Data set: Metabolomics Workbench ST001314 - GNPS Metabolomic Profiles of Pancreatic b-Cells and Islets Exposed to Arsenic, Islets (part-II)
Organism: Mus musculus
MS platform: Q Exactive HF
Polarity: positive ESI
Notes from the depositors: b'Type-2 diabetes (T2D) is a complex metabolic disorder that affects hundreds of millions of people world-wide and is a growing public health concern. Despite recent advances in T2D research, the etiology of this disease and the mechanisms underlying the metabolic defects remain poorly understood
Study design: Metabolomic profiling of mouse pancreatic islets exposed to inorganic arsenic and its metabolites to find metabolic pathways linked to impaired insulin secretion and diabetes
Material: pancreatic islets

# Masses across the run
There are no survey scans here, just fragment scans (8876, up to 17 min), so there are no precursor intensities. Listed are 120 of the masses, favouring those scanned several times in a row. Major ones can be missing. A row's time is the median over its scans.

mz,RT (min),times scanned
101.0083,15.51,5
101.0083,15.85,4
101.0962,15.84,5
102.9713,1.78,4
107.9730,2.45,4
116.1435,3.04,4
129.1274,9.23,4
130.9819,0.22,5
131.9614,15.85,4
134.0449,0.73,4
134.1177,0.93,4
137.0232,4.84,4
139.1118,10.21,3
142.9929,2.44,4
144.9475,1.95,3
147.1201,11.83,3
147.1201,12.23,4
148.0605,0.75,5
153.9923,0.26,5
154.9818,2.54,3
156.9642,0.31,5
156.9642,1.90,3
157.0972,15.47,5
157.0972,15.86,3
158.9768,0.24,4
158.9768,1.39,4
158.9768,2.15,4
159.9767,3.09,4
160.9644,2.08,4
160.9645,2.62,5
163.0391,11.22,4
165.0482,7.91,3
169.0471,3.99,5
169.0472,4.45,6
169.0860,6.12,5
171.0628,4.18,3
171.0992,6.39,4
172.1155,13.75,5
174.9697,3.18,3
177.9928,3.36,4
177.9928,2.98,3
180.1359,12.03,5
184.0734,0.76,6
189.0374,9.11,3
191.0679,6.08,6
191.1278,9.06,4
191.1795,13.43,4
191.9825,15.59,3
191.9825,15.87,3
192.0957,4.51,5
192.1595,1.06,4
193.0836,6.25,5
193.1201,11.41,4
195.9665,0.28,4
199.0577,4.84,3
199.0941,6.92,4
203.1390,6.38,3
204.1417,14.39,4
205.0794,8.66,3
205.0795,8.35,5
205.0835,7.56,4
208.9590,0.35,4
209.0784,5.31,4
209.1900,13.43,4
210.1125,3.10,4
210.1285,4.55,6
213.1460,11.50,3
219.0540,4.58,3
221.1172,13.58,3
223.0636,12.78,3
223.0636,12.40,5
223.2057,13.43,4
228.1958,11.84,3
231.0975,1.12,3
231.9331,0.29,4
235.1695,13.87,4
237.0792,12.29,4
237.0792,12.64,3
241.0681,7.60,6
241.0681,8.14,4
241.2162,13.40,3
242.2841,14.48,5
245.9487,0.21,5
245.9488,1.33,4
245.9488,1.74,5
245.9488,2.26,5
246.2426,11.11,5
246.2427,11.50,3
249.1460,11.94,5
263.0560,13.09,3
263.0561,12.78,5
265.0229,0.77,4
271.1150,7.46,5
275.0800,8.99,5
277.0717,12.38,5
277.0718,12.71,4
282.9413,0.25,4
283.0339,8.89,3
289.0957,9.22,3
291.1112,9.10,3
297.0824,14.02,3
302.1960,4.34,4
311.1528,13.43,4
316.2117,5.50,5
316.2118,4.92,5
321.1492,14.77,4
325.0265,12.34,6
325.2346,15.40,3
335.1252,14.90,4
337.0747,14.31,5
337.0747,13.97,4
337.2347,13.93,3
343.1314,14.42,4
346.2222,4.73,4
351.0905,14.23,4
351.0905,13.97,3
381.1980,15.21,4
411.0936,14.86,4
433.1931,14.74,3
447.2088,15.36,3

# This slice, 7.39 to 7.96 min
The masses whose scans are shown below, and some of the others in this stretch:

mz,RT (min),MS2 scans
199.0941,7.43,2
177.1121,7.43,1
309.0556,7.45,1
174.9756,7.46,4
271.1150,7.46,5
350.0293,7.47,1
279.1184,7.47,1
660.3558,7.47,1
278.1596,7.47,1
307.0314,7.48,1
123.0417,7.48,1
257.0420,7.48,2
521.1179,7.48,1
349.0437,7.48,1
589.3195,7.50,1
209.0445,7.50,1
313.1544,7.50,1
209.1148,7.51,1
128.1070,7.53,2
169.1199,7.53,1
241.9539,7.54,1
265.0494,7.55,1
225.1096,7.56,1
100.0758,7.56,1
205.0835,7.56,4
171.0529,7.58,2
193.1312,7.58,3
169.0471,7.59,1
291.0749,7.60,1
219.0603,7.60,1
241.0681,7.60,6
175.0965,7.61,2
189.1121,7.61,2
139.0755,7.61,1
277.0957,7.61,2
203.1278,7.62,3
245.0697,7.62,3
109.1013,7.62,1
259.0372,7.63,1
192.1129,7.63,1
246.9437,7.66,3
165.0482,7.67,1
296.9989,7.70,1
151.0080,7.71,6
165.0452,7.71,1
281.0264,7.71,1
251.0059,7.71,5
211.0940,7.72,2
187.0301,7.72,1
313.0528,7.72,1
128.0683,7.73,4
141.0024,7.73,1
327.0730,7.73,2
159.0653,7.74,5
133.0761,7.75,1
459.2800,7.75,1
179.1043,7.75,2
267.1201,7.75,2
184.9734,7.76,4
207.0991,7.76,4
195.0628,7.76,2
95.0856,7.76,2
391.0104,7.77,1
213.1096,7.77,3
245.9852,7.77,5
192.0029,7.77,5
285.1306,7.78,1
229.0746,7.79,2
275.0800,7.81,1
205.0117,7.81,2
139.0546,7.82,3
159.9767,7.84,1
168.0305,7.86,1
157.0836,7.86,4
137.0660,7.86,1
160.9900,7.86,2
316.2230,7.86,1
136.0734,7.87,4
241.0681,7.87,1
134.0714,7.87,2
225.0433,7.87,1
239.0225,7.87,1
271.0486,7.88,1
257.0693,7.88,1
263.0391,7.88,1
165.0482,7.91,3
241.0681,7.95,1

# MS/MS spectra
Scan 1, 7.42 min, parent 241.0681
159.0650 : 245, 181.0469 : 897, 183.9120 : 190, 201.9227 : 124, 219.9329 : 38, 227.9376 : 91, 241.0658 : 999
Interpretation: Losses from the precursor: C2H4O2 to 181.0469.

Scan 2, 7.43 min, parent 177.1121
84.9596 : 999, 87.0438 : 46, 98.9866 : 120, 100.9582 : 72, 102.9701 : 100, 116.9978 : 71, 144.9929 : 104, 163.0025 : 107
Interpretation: Best ion formula, uncertain: C8H17O4+. Some main peaks are unassigned, so the spectrum may be mixed.

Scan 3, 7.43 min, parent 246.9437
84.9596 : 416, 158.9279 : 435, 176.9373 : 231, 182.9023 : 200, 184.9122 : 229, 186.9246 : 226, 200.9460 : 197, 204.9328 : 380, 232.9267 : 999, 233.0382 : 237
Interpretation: Reads as inorganic or metal-containing ion. Estimated probability 0.80.

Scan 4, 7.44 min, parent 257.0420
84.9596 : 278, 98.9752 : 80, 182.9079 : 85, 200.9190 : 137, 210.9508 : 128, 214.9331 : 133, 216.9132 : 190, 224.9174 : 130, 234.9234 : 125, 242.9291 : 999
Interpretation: Reads as inorganic or metal-containing ion. Estimated probability 0.80.

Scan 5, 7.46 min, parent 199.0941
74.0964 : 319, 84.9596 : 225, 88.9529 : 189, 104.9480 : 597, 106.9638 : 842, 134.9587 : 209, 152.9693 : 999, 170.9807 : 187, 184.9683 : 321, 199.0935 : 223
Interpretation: Not annotated.

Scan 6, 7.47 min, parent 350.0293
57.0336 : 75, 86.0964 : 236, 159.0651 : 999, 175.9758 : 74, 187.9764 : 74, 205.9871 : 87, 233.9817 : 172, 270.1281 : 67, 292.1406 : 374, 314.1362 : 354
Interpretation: Not annotated.

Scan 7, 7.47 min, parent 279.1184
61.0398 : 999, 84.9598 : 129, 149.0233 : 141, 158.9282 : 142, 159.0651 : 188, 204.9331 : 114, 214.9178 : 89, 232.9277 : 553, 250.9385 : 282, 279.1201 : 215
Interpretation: Not annotated.

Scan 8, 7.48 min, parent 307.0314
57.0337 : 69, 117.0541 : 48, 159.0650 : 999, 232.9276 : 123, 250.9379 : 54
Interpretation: No annotation.

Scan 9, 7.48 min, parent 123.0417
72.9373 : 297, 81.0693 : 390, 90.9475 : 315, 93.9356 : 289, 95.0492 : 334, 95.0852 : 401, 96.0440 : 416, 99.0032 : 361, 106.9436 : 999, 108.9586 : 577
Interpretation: Not annotated.

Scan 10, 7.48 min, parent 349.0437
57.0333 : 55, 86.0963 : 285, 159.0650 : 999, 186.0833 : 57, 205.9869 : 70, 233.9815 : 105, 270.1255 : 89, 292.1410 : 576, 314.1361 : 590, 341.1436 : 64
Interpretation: Unassigned.

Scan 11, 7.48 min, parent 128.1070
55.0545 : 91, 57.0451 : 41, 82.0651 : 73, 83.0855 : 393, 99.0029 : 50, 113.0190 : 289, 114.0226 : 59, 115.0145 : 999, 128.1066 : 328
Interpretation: Best ion formula, uncertain: C7H14NO+. Some main peaks are unassigned, so the spectrum may be mixed.

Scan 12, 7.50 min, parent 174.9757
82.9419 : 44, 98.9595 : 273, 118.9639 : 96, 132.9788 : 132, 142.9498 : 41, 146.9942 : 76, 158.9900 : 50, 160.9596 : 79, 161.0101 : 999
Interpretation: Reads as inorganic or metal-containing ion. Estimated probability 0.80.

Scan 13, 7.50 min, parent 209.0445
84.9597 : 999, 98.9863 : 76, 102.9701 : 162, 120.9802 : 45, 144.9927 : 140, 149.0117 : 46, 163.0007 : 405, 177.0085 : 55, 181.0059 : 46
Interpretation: Reads as calcium adduct ion (CaC5H12N3O2Na+). Estimated probability 0.66.

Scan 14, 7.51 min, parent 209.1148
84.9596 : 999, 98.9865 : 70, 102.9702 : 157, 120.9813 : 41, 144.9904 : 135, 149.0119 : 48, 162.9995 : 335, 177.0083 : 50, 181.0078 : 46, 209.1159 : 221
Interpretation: Best ion formula, uncertain: C10H18NaO3+. This spectrum alone may not be enough to confirm it. Some main peaks are unassigned, so the spectrum may be mixed.

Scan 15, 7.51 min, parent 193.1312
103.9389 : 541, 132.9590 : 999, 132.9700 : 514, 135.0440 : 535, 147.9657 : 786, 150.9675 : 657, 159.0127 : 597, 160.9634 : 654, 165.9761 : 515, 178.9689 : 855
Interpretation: Reads as inorganic or metal-containing ion. Estimated probability 0.80.

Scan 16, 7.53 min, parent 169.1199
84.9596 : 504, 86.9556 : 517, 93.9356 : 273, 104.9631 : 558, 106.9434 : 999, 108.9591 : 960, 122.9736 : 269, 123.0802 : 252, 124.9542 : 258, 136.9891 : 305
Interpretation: No confident match or formula.

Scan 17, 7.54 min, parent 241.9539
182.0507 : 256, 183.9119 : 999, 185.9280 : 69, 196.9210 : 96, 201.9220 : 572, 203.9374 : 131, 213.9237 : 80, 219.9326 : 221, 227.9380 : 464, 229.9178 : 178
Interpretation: Reads as inorganic or metal-containing ion. Estimated probability 0.80.

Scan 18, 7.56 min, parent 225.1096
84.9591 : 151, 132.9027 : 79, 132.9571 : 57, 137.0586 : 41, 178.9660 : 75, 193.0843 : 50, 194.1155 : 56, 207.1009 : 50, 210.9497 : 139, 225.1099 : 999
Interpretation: The ion is C10H18NaO4+. A better scan would help confirm this.

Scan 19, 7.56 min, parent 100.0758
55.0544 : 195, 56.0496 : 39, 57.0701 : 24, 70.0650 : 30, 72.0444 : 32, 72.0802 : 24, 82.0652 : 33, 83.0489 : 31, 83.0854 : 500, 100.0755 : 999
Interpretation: Peaks explained: 56.0496 C3H6N+, 55.0544 C4H7+. The ion is C5H10NO+.

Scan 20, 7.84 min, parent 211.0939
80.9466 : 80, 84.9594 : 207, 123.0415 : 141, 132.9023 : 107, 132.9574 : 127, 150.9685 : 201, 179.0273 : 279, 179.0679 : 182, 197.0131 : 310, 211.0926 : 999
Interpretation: The ion is C9H16NaO4+. Another ion of the same compound would help confirm this.

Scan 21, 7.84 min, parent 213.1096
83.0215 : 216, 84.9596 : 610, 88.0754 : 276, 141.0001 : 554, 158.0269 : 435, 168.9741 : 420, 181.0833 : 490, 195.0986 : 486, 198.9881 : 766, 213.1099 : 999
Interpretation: Best ion formula, uncertain: C9H18NaO4+. This spectrum alone may not be enough to confirm it. Some main peaks are unassigned, so the spectrum may be mixed.

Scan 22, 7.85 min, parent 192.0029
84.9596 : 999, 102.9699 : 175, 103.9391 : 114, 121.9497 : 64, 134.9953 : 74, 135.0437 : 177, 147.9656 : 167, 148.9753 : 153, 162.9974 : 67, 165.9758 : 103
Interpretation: Reads as inorganic or metal-containing ion. Estimated probability 0.80.

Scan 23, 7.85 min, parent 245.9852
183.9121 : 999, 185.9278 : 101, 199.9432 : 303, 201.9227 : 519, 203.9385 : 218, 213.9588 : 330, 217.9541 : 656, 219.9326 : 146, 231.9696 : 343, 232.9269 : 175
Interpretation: Reads as inorganic or metal-containing ion. Estimated probability 0.80.

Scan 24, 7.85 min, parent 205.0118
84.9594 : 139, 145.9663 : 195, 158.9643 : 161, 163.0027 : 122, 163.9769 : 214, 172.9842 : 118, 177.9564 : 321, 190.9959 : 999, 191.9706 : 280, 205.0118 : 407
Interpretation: Reads as inorganic or metal-containing ion. Estimated probability 0.80.

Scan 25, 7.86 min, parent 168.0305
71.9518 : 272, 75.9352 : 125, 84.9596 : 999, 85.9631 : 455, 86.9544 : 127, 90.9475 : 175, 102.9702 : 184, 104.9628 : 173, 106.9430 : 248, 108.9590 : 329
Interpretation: Reads as inorganic or metal-containing ion. Estimated probability 0.80.

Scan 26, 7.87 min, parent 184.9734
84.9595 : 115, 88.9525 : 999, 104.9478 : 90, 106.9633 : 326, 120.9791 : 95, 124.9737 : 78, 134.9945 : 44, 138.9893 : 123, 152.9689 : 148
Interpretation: Reads as inorganic or metal-containing ion. Estimated probability 0.80.

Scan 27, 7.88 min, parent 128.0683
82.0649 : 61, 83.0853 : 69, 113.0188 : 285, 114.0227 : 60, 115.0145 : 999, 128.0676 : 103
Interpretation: The ion is C4H11NNaO2+. Another ion of the same compound would help confirm this. Some main peaks are unassigned, so the spectrum may be mixed.

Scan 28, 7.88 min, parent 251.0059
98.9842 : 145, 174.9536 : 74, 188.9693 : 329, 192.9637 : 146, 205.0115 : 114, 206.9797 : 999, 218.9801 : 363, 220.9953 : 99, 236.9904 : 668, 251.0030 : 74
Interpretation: Reads as inorganic or metal-containing ion. Estimated probability 0.80.

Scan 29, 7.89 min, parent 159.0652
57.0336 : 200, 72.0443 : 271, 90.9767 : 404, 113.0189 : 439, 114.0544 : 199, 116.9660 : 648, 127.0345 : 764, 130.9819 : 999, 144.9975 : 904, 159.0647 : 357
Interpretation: Best ion formula, uncertain: C7H11O4+. May be an in-source fragment. Some main peaks are unassigned, so the spectrum may be mixed.

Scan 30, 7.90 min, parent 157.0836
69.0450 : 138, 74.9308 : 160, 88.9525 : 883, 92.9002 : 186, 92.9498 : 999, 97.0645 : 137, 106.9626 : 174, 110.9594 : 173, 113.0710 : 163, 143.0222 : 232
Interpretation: No confident match or formula.

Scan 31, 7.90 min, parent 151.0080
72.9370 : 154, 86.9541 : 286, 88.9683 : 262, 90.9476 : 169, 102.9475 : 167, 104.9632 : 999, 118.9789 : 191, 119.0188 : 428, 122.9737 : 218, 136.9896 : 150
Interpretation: Reads as inorganic or metal-containing ion. Estimated probability 0.80.

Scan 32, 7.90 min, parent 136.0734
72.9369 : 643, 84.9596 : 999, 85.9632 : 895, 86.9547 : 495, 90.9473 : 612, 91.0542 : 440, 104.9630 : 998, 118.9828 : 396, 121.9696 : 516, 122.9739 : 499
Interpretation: Reads as inorganic or metal-containing ion. Estimated probability 0.80.

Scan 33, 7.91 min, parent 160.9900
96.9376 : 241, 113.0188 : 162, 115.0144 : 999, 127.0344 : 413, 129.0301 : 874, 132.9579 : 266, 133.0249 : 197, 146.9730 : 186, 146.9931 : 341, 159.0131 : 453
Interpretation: Reads as magnesium adduct ion (MgC7H5OS+). Estimated probability 0.63.

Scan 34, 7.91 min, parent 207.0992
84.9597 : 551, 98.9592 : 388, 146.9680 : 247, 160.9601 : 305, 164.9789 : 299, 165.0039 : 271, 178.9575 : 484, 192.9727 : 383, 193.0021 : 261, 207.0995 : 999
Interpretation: No confident match or formula.

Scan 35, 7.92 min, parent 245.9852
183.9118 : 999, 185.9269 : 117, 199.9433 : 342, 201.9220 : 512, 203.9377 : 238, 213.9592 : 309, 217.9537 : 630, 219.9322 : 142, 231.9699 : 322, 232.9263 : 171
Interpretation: Reads as inorganic or metal-containing ion. Estimated probability 0.80.

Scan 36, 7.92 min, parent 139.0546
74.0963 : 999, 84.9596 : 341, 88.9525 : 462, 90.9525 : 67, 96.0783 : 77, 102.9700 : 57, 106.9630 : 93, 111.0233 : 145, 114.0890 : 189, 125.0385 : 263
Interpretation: Losses from the precursor: C2H4 to 111.0233.

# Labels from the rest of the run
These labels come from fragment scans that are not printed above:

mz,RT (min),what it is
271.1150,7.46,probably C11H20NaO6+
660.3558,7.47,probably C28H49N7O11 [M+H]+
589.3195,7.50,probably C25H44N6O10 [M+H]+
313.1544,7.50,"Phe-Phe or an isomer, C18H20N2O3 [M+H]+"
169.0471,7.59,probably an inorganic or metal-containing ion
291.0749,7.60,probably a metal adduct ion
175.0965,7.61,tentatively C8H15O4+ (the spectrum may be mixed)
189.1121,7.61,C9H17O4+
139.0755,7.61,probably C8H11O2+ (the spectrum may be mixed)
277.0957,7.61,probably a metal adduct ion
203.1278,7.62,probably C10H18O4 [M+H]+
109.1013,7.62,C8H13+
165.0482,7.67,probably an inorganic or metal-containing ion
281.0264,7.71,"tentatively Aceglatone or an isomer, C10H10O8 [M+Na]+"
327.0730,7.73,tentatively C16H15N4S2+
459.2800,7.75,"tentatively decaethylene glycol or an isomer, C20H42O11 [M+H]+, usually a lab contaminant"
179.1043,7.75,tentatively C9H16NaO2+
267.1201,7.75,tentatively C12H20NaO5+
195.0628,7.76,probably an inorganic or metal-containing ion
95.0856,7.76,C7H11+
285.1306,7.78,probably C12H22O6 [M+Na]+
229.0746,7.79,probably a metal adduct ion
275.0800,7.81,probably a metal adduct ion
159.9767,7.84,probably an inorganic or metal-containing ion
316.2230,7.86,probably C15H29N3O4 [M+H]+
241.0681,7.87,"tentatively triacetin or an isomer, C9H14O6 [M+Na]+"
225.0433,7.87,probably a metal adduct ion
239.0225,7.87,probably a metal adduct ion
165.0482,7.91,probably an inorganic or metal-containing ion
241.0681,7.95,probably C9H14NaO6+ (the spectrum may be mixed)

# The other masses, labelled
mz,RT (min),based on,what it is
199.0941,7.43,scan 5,unlabelled
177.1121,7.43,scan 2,tentatively C8H17O4+ (the spectrum may be mixed)
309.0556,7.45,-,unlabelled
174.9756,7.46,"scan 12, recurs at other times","probably an inorganic or metal-containing ion (perhaps background, or a peak's tail)"
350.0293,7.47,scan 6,unlabelled
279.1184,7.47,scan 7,unlabelled
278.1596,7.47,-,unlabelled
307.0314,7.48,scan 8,unlabelled
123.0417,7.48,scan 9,unlabelled
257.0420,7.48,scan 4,probably an inorganic or metal-containing ion
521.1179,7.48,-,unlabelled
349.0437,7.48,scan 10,unlabelled
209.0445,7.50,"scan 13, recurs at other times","probably a calcium adduct ion (perhaps background, or a peak's tail)"
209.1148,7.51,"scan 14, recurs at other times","tentatively C10H18NaO3+ (the spectrum may be mixed) (perhaps background, or a peak's tail)"
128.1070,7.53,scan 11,tentatively C7H14NO+ (the spectrum may be mixed)
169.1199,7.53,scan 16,unlabelled
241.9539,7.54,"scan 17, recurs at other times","probably an inorganic or metal-containing ion (perhaps background, or a peak's tail)"
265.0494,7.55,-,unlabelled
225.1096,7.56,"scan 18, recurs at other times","probably C10H18NaO4+ (perhaps background, or a peak's tail)"
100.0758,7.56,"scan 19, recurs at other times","probably C5H10NO+ (perhaps background, or a peak's tail)"
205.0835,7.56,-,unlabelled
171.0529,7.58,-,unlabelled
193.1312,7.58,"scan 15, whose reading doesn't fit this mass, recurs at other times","unlabelled (perhaps background, or a peak's tail)"
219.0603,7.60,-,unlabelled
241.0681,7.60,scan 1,unlabelled
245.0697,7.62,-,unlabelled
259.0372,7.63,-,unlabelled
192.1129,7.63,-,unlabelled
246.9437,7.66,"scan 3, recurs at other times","probably an inorganic or metal-containing ion (perhaps background, or a peak's tail)"
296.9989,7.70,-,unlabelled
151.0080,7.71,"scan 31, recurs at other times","probably an inorganic or metal-containing ion (perhaps background, or a peak's tail)"
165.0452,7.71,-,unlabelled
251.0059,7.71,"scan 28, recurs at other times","probably an inorganic or metal-containing ion (perhaps background, or a peak's tail)"
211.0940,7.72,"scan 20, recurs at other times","probably C9H16NaO4+ (perhaps background, or a peak's tail)"
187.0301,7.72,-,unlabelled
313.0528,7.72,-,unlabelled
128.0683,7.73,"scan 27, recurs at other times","probably C4H11NNaO2+ (the spectrum may be mixed) (perhaps background, or a peak's tail)"
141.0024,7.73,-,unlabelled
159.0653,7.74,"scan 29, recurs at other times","tentatively C7H11O4+ (the spectrum may be mixed) (perhaps background, or a peak's tail)"
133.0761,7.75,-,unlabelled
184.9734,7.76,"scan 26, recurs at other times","probably an inorganic or metal-containing ion (perhaps background, or a peak's tail)"
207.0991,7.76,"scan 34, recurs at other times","unlabelled (perhaps background, or a peak's tail)"
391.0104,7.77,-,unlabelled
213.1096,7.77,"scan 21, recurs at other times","tentatively C9H18NaO4+ (the spectrum may be mixed) (perhaps background, or a peak's tail)"
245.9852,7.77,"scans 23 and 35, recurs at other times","probably an inorganic or metal-containing ion (perhaps background, or a peak's tail)"
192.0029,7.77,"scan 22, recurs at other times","probably an inorganic or metal-containing ion (perhaps background, or a peak's tail)"
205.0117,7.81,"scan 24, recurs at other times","probably an inorganic or metal-containing ion (perhaps background, or a peak's tail)"
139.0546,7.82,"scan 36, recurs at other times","unlabelled (perhaps background, or a peak's tail)"
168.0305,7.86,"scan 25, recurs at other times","probably an inorganic or metal-containing ion (perhaps background, or a peak's tail)"
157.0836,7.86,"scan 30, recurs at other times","unlabelled (perhaps background, or a peak's tail)"
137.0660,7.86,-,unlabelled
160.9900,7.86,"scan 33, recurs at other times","probably a magnesium adduct ion (perhaps background, or a peak's tail)"
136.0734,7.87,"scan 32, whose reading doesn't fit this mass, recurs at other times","unlabelled (perhaps background, or a peak's tail)"
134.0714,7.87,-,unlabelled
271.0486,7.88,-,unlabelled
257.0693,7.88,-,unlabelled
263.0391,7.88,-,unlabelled